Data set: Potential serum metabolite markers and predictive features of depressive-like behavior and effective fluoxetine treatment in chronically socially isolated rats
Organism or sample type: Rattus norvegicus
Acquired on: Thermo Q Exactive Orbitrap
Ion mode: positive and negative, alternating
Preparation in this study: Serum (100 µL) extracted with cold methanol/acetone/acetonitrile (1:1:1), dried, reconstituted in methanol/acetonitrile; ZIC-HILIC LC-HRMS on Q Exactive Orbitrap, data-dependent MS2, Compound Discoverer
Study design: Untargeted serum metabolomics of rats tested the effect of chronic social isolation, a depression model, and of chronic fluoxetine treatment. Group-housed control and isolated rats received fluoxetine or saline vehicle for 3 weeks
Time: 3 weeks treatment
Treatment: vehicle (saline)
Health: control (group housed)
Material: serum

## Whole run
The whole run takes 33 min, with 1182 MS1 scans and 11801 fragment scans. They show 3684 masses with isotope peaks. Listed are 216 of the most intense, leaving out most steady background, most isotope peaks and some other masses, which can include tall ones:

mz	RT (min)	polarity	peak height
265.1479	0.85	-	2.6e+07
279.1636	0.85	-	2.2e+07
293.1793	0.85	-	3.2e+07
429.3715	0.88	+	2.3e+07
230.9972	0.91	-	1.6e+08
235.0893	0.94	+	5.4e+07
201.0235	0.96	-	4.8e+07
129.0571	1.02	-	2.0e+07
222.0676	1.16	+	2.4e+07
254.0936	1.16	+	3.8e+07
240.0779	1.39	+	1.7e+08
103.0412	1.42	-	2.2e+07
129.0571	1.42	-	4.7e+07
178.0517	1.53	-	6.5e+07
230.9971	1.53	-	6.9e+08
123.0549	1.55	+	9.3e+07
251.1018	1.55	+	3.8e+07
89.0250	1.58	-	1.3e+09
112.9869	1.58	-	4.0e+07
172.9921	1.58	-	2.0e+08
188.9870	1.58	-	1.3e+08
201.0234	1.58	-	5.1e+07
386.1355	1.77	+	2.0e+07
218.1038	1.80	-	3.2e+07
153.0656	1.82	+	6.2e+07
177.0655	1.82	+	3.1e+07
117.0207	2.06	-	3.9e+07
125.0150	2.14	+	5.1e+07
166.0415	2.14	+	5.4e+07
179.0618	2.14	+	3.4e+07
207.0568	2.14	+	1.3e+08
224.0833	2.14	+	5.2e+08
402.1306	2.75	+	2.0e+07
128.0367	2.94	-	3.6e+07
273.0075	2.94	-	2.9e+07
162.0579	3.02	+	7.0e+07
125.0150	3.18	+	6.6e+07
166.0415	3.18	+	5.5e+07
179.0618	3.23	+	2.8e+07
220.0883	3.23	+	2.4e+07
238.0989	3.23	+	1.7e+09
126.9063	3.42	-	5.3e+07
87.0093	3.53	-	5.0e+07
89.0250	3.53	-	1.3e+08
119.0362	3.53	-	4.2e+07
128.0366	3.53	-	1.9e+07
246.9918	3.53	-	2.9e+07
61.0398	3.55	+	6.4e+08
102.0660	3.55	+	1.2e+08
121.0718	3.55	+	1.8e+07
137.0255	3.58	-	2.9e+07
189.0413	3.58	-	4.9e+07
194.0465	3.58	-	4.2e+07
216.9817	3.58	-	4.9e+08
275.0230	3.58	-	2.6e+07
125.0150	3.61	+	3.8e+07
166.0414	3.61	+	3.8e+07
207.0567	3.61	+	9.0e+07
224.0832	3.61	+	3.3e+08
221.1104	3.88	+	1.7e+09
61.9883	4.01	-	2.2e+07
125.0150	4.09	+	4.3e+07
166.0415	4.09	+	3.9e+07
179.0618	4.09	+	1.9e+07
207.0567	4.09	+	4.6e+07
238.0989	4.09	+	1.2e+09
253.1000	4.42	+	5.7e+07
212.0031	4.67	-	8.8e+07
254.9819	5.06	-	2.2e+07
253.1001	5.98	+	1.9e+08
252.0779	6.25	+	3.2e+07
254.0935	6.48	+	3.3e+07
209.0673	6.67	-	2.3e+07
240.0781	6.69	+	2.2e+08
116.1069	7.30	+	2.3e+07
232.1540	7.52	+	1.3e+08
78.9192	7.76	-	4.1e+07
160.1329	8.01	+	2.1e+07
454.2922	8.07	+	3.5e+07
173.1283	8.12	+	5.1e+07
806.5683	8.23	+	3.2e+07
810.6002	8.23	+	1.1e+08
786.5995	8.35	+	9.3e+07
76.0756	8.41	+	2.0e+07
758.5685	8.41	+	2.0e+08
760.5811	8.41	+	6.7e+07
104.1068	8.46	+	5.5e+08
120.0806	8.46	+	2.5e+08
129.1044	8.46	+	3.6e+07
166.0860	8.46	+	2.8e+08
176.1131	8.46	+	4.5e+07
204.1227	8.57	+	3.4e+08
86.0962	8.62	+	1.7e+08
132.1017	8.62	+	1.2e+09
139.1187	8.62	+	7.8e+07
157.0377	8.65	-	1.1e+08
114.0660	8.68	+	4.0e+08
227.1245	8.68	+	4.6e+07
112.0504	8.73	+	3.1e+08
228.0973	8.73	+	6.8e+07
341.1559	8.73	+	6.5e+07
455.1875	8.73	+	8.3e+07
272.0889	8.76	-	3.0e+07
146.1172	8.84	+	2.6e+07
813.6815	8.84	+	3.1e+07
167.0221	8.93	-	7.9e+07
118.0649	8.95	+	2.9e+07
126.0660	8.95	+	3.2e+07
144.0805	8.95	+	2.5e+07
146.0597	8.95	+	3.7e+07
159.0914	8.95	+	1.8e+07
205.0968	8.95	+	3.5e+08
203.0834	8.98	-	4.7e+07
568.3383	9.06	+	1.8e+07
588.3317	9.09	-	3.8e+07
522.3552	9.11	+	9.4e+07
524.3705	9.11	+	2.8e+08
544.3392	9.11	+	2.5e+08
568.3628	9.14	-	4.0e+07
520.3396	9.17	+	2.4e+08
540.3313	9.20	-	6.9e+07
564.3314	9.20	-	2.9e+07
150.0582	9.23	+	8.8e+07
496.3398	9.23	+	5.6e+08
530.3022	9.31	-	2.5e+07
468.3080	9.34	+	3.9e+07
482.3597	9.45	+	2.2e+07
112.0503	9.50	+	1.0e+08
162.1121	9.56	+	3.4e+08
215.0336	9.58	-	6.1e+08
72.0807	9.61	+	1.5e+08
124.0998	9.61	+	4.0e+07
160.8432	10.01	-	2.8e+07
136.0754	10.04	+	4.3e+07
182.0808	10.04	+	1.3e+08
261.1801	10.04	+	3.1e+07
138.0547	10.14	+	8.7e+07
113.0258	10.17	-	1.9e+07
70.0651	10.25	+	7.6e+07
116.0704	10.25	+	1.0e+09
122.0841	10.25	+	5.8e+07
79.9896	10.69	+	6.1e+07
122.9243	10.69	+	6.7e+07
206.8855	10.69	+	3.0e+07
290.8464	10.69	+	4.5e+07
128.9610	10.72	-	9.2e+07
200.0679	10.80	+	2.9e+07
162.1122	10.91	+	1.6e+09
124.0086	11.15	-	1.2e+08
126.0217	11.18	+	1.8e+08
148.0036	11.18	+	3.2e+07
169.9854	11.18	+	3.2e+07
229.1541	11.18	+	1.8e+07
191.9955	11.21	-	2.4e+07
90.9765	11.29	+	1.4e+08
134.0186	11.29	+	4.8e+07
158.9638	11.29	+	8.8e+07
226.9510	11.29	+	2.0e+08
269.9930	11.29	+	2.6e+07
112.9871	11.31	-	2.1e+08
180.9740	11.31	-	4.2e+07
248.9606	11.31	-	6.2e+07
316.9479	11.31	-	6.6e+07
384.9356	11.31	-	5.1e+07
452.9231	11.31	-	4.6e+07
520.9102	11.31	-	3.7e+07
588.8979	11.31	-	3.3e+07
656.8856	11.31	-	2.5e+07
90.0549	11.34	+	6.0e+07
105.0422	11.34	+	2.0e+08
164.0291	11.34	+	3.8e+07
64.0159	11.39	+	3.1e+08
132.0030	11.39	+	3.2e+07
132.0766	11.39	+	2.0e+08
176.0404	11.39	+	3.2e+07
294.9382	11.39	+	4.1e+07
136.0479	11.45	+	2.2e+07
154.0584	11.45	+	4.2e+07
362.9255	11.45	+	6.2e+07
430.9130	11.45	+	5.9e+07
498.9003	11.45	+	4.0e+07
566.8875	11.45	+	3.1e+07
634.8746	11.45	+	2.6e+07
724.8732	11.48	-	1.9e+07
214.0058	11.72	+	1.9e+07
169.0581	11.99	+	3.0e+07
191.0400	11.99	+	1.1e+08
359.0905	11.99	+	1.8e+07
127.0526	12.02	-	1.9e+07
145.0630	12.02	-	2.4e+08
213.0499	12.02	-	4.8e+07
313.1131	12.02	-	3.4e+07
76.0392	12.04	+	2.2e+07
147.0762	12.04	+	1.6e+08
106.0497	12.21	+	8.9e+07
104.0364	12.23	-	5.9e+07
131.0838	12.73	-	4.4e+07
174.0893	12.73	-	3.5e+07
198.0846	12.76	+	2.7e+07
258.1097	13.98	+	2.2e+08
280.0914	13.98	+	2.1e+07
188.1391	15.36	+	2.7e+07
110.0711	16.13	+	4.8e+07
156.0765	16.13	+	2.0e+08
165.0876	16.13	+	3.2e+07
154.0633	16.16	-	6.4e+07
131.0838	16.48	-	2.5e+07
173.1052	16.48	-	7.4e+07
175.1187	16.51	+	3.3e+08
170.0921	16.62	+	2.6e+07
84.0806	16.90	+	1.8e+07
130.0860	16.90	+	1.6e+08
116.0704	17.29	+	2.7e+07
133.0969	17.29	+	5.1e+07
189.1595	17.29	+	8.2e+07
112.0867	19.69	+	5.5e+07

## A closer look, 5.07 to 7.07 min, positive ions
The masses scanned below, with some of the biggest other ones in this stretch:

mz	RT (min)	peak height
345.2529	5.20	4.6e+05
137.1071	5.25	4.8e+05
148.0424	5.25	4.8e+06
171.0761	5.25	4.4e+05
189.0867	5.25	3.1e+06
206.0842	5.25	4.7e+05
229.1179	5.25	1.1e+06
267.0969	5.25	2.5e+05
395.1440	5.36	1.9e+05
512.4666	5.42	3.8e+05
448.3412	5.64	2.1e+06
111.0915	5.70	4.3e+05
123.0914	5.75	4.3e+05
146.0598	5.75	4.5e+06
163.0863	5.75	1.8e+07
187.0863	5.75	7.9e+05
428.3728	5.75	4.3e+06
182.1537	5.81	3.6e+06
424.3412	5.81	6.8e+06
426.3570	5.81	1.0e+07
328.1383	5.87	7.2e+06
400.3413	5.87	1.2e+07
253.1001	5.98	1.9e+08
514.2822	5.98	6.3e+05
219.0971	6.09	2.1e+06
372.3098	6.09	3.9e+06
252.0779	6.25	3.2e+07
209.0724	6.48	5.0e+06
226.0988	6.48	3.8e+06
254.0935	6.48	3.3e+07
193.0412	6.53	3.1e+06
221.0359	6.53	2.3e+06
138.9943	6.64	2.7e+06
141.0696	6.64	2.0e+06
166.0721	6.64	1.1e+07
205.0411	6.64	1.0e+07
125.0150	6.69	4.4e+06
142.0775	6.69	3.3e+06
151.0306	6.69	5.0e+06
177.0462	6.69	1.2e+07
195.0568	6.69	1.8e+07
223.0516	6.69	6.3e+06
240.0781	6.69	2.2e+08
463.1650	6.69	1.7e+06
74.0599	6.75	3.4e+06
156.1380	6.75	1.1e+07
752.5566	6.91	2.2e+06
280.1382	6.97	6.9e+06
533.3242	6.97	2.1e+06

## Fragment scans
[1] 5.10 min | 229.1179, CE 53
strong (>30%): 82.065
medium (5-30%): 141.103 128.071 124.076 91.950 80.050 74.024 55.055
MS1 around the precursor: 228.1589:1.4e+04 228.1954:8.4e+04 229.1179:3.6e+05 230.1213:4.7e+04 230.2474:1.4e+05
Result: The ion is C10H17N2O4+. Estimated probability 1.00.
Assigned peaks:
55.055 = C4H7+ (loss of C6H10N2O4)
74.024 = C2H4NO2+ (loss of C8H13NO2)
80.050 = C5H6N+ (loss of C5H11NO4)
82.065 = C5H8N+ (loss of C5H9NO4)
124.076 = C7H10NO+ (loss of C3H7NO3)
128.071 = C6H10NO2+ (loss of C4H7NO2)
141.103 = C7H13N2O+ (loss of C3H4O3)

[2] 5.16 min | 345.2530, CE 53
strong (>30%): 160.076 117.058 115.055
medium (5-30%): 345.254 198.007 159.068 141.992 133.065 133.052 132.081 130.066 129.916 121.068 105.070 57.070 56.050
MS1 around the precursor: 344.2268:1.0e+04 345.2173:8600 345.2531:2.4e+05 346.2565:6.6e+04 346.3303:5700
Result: C21H33N2O2+; most likely C21H32N2O2 as [M+H]+. No structure assigned. Estimated probability 0.91.
Chance of each structure for C21H32N2O2 [M+H]+:
N-[2-(5-hydroxy-1H-indol-3-yl)ethyl]undecanamide, CCCCCCCCCCC(=O)NCCc1c[nH]c2ccc(O)cc12 0.43
something else 0.57
Assigned peaks:
56.050 = C3H6N+
57.070 = C4H9+
105.070 = C8H9+
115.055 = C9H7+
117.058 = C8H7N+•
130.066 = C9H8N+
132.081 = C9H10N+
133.065 = C9H9O+
160.076 = C10H10NO+ (loss of C11H23NO)
345.254 = C21H33N2O2+ precursor

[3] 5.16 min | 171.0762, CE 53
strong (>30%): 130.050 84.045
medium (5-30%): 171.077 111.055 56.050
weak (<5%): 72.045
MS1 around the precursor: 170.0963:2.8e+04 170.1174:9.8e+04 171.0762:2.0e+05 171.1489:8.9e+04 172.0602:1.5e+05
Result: The ion is C7H11N2O3+. Estimated probability 1.00.
Assigned peaks:
56.050 = C3H6N+ (loss of C4H5NO3)
72.045 = C3H6NO+ (loss of C4H5NO2)
84.045 = C4H6NO+ (loss of C3H5NO2)
111.055 = C5H7N2O+ (loss of C2H4O2)
130.050 = C5H8NO3+ (loss of C2H3N)
171.077 = C7H11N2O3+ precursor

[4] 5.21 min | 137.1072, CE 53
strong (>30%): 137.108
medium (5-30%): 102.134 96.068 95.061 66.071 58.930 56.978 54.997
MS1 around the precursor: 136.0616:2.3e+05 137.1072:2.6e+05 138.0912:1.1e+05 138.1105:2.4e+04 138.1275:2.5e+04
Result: The ion is C8H13N2+. Estimated probability 0.94.
Assigned peaks:
95.061 = C5H7N2+ (loss of C3H6)
137.108 = C8H13N2+ precursor

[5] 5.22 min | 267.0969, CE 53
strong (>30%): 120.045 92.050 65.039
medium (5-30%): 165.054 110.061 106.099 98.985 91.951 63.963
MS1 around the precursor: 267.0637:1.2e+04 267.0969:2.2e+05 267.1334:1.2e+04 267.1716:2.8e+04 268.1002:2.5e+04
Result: Likely Aminobenzoyl-glutamate, Nc1ccc(C(=O)NC(CCC(=O)O)C(=O)O)cc1 (C12H14N2O5, [M+H]+). Estimated probability 0.89. Class: Carboxylic acids and derivatives.
Chance of each structure for C12H14N2O5 [M+H]+:
Aminobenzoyl-glutamate, Nc1ccc(C(=O)NC(CCC(=O)O)C(=O)O)cc1 0.89
something else 0.11
Assigned peaks:
65.039 = C5H5+
92.050 = C6H6N+ (*c1ccc(N)cc1)
110.061 = C6H8NO+ (loss of C6H7NO4)
120.045 = C7H6NO+ (*C(=O)c1ccc(N)cc1)

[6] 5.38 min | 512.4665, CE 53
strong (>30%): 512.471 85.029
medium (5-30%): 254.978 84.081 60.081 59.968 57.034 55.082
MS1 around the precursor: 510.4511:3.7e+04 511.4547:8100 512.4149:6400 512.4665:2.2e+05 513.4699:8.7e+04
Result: The ion is C31H62NO4+. Estimated probability 1.00.
Assigned peaks:
57.034 = C3H5O+
60.081 = C3H10N+
84.081 = C5H10N+
85.029 = C4H5O2+
512.471 = C31H62NO4+ precursor

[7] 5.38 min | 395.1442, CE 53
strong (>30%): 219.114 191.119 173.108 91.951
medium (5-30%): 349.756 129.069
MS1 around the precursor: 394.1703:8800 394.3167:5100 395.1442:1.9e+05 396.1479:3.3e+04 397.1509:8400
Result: Tentative composition C18H23N2O8+. Estimated probability 0.68.
Assigned peaks:
173.108 = C11H13N2+
191.119 = C11H15N2O+
219.114 = C12H15N2O2+ (loss of C6H8O6)

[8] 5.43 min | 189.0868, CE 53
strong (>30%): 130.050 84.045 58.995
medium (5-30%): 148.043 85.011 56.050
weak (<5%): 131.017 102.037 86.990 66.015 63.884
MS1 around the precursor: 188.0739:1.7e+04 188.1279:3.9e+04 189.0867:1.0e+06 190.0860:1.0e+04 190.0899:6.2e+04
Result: Tentatively Aceglutamide, CC(=O)NC(CCC(N)=O)C(=O)O or a related isomer (C7H12N2O4, [M+H]+). Estimated probability 0.62.
Chance of each structure for C7H12N2O4 [M+H]+:
Aceglutamide, CC(=O)NC(CCC(N)=O)C(=O)O 0.49
something else 0.51
Assigned peaks:
56.050 = C3H6N+ (loss of C4H7NO4)
84.045 = C4H6NO+ (loss of C3H7NO3)
130.050 = C5H8NO3+ (loss of C2H5NO)

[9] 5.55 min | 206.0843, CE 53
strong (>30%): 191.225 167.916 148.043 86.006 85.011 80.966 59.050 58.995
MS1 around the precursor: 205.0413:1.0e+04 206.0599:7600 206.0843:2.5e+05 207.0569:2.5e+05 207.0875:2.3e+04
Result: Tentative composition C8H16NO3S+. Estimated probability 0.87.
Assigned peaks:
58.995 = C2H3S+ (loss of C6H13NO3)
59.050 = C3H7O+ (loss of C5H9NO2S)
85.011 = C4H5S+ (loss of C4H11NO3)
86.006 = C3H4NS+ (loss of C5H12O3)
148.043 = C5H10NO2S+ (loss of C3H6O)

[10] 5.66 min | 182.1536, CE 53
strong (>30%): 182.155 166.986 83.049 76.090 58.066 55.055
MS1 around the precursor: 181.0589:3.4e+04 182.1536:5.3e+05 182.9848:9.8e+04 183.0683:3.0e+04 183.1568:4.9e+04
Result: The ion is C11H20NO+. Estimated probability 0.99.
Chance of each structure for C11H20NO [M]+:
CC(C)=CC(=O)C1CCC[N+]1(C)C (in silico) 0.10
something else 0.90
Assigned peaks:
55.055 = C4H7+ (loss of C7H13NO)
58.066 = C3H8N+ (loss of C8H12O)
83.049 = C5H7O+ (loss of C6H13N)
182.155 = C11H20NO+ precursor

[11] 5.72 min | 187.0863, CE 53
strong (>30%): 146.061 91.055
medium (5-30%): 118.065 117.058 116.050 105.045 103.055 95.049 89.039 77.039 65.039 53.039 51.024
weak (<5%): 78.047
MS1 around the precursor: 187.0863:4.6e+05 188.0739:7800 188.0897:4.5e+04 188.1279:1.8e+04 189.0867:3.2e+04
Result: The ion is C11H11N2O+. Estimated probability 0.99.
Assigned peaks:
51.024 = C4H3+ (loss of C7H8N2O)
53.039 = C4H5+ (loss of C7H6N2O)
65.039 = C5H5+ (loss of C6H6N2O)
77.039 = C6H5+ (loss of C5H6N2O)
89.039 = C7H5+ (loss of C4H6N2O)
91.055 = C7H7+ (loss of C4H4N2O)
95.049 = C6H7O+ (loss of C5H4N2)
103.055 = C8H7+ (loss of C3H4N2O)
105.045 = C6H5N2+ (loss of C5H6O)
116.050 = C8H6N+ (loss of C3H5NO)
117.058 = C8H7N+•
118.065 = C8H8N+ (loss of C3H3NO)
146.061 = C9H8NO+ (loss of C2H3N)

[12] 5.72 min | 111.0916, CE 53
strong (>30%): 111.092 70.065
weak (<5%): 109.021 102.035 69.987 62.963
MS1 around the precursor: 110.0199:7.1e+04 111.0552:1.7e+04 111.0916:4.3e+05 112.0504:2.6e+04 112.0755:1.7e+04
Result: The ion is C6H11N2+. Estimated probability 0.97.
Assigned peaks:
70.065 = C4H8N+ (loss of C2H3N)
111.092 = C6H11N2+ precursor

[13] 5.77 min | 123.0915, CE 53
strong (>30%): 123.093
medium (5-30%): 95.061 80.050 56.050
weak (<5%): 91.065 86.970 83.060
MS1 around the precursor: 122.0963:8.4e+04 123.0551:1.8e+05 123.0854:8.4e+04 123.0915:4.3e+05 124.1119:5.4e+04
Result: C7H11N2+; most likely C7H10N2 as [M+H]+. No structure assigned. Estimated probability 0.79.
Assigned peaks:
56.050 = C3H6N+ (loss of C4H5N)
80.050 = C5H6N+ (loss of C2H5N)
83.060 = C4H7N2+ (loss of C3H4)
95.061 = C5H7N2+ (loss of C2H4)
123.093 = C7H11N2+ precursor

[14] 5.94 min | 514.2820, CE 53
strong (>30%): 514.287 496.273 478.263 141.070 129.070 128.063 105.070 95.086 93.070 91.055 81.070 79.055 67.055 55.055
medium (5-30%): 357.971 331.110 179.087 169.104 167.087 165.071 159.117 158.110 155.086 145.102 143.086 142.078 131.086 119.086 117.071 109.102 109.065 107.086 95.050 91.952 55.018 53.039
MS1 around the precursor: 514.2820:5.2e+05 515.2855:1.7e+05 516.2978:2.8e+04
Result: Level 4: C26H44NO7S+.
Assigned peaks:
53.039 = C4H5+
55.018 = C3H3O+
55.055 = C4H7+
67.055 = C5H7+
79.055 = C6H7+
81.070 = C6H9+
91.055 = C7H7+
93.070 = C7H9+
95.050 = C6H7O+
95.086 = C7H11+
105.070 = C8H9+
107.086 = C8H11+
109.065 = C7H9O+
109.102 = C8H13+
117.071 = C9H9+
119.086 = C9H11+
128.063 = C10H8+•
129.070 = C10H9+
131.086 = C10H11+
141.070 = C11H9+
142.078 = C11H10+•
143.086 = C11H11+
145.102 = C11H13+
155.086 = C12H11+
158.110 = C12H14+•
159.117 = C12H15+
165.071 = C13H9+
167.087 = C13H11+
179.087 = C14H11+
331.110 = C14H21NO6S+•
478.263 = C26H40NO5S+ (loss of 2 H2O)
496.273 = C26H42NO6S+ (loss of H2O)
514.287 = C26H44NO7S+ precursor

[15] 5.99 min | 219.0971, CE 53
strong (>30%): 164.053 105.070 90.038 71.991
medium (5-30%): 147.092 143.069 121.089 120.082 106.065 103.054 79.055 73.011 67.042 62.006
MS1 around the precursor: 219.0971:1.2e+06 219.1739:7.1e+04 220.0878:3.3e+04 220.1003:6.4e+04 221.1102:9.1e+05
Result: The ion is C8H15N2O5+. This scan alone may not settle the call. Much of the strong signal is not assigned to this ion.

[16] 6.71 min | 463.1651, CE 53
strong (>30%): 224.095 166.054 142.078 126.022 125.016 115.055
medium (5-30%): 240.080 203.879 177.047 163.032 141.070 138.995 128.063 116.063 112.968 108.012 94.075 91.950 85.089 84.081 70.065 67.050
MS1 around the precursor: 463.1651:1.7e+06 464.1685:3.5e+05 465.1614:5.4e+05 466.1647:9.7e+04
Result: Not annotated.

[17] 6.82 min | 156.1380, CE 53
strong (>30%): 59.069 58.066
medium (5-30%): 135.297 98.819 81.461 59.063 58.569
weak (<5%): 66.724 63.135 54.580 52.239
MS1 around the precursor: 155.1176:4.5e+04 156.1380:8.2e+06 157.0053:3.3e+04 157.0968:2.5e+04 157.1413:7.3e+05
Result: Likely Triacetonamine, CC1(C)CC(=O)CC(C)(C)N1 (C9H17NO, [M+H]+). Estimated probability 0.86. Class: Piperidines.
Chance of each structure for C9H17NO [M+H]+:
Triacetonamine, CC1(C)CC(=O)CC(C)(C)N1 0.86
something else 0.14
Assigned peaks:
58.066 = C3H8N+ (loss of C6H10O)

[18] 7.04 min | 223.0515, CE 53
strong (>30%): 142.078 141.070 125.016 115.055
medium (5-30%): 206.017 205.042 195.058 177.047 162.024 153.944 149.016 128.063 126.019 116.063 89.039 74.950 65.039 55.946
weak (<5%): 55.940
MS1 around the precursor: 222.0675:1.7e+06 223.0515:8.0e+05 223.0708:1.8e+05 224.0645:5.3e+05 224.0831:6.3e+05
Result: C12H12ClO2+; most likely C12H11ClO2 as [M+H]+. No structure assigned. Estimated probability 0.86.
Assigned peaks:
65.039 = C5H5+ (loss of C7H7ClO2)
89.039 = C7H5+ (loss of C5H7ClO2)
115.055 = C9H7+ (loss of C3H5ClO2)
125.016 = C7H6Cl+ (loss of C5H6O2)
141.070 = C11H9+ (loss of CH3ClO2)
142.078 = C11H10+•
149.016 = C9H6Cl+ (loss of C3H6O2)
177.047 = C11H10Cl+ (loss of CH2O2)
195.058 = C11H12ClO+ (loss of CO)
205.042 = C12H10ClO+ (loss of H2O)

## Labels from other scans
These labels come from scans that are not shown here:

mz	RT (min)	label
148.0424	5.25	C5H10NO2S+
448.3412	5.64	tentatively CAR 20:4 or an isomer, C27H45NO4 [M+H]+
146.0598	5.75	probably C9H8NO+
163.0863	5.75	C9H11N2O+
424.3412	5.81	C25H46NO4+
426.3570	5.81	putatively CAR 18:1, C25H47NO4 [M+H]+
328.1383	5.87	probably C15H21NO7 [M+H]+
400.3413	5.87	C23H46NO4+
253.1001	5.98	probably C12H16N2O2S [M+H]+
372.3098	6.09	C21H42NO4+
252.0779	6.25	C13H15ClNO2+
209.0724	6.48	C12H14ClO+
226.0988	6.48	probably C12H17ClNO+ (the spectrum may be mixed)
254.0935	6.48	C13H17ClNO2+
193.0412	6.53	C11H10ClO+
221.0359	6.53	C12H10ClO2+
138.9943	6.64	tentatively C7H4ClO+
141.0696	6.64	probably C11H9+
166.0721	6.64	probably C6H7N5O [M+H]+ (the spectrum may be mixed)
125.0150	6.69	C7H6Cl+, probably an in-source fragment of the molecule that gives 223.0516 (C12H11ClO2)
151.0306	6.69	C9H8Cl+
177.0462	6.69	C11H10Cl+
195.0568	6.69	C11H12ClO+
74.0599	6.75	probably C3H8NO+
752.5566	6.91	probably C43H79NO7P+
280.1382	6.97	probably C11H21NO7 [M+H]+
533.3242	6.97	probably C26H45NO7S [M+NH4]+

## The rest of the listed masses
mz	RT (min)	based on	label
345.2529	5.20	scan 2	probably C21H32N2O2 [M+H]+
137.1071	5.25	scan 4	C8H13N2+
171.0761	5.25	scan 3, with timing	probably [M+H-H2O]+ of the molecule that gives 189.0867 (tentatively Aceglutamide or an isomer)
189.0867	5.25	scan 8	tentatively Aceglutamide or an isomer, C7H12N2O4 [M+H]+
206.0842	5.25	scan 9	tentatively C8H16NO3S+
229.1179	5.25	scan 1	C10H17N2O4+
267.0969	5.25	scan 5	likely Aminobenzoyl-glutamate, C12H14N2O5 [M+H]+
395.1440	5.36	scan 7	tentatively C18H23N2O8+
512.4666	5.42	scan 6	C31H62NO4+
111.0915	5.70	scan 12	C6H11N2+
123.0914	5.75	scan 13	probably C7H10N2 [M+H]+
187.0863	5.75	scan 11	C11H11N2O+
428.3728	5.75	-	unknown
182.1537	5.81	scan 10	C11H20NO+
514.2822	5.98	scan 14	C26H44NO7S+
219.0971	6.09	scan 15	probably C8H15N2O5+ (the spectrum may be mixed)
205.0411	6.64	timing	probably [M+H-H2O]+ of the molecule that gives 223.0516 (C12H11ClO2)
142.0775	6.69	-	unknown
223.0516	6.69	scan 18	probably C12H11ClO2 [M+H]+
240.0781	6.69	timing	probably [M+NH4]+ of the molecule that gives 223.0516 (C12H11ClO2)
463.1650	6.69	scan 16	unknown
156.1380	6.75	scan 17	likely Triacetonamine, C9H17NO [M+H]+, usually a lab contaminant

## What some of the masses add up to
- At 5.25 min, 2 masses probably come from one molecule, tentatively Aceglutamide or an isomer (C7H12N2O4): 189.0867 [M+H]+ and 171.0761 [M+H-H2O]+.
- At 6.69 min, 4 masses probably come from one molecule, C12H11ClO2: 223.0516 [M+H]+, 240.0781 [M+NH4]+, 205.0411 [M+H-H2O]+ and 125.0150 fragment.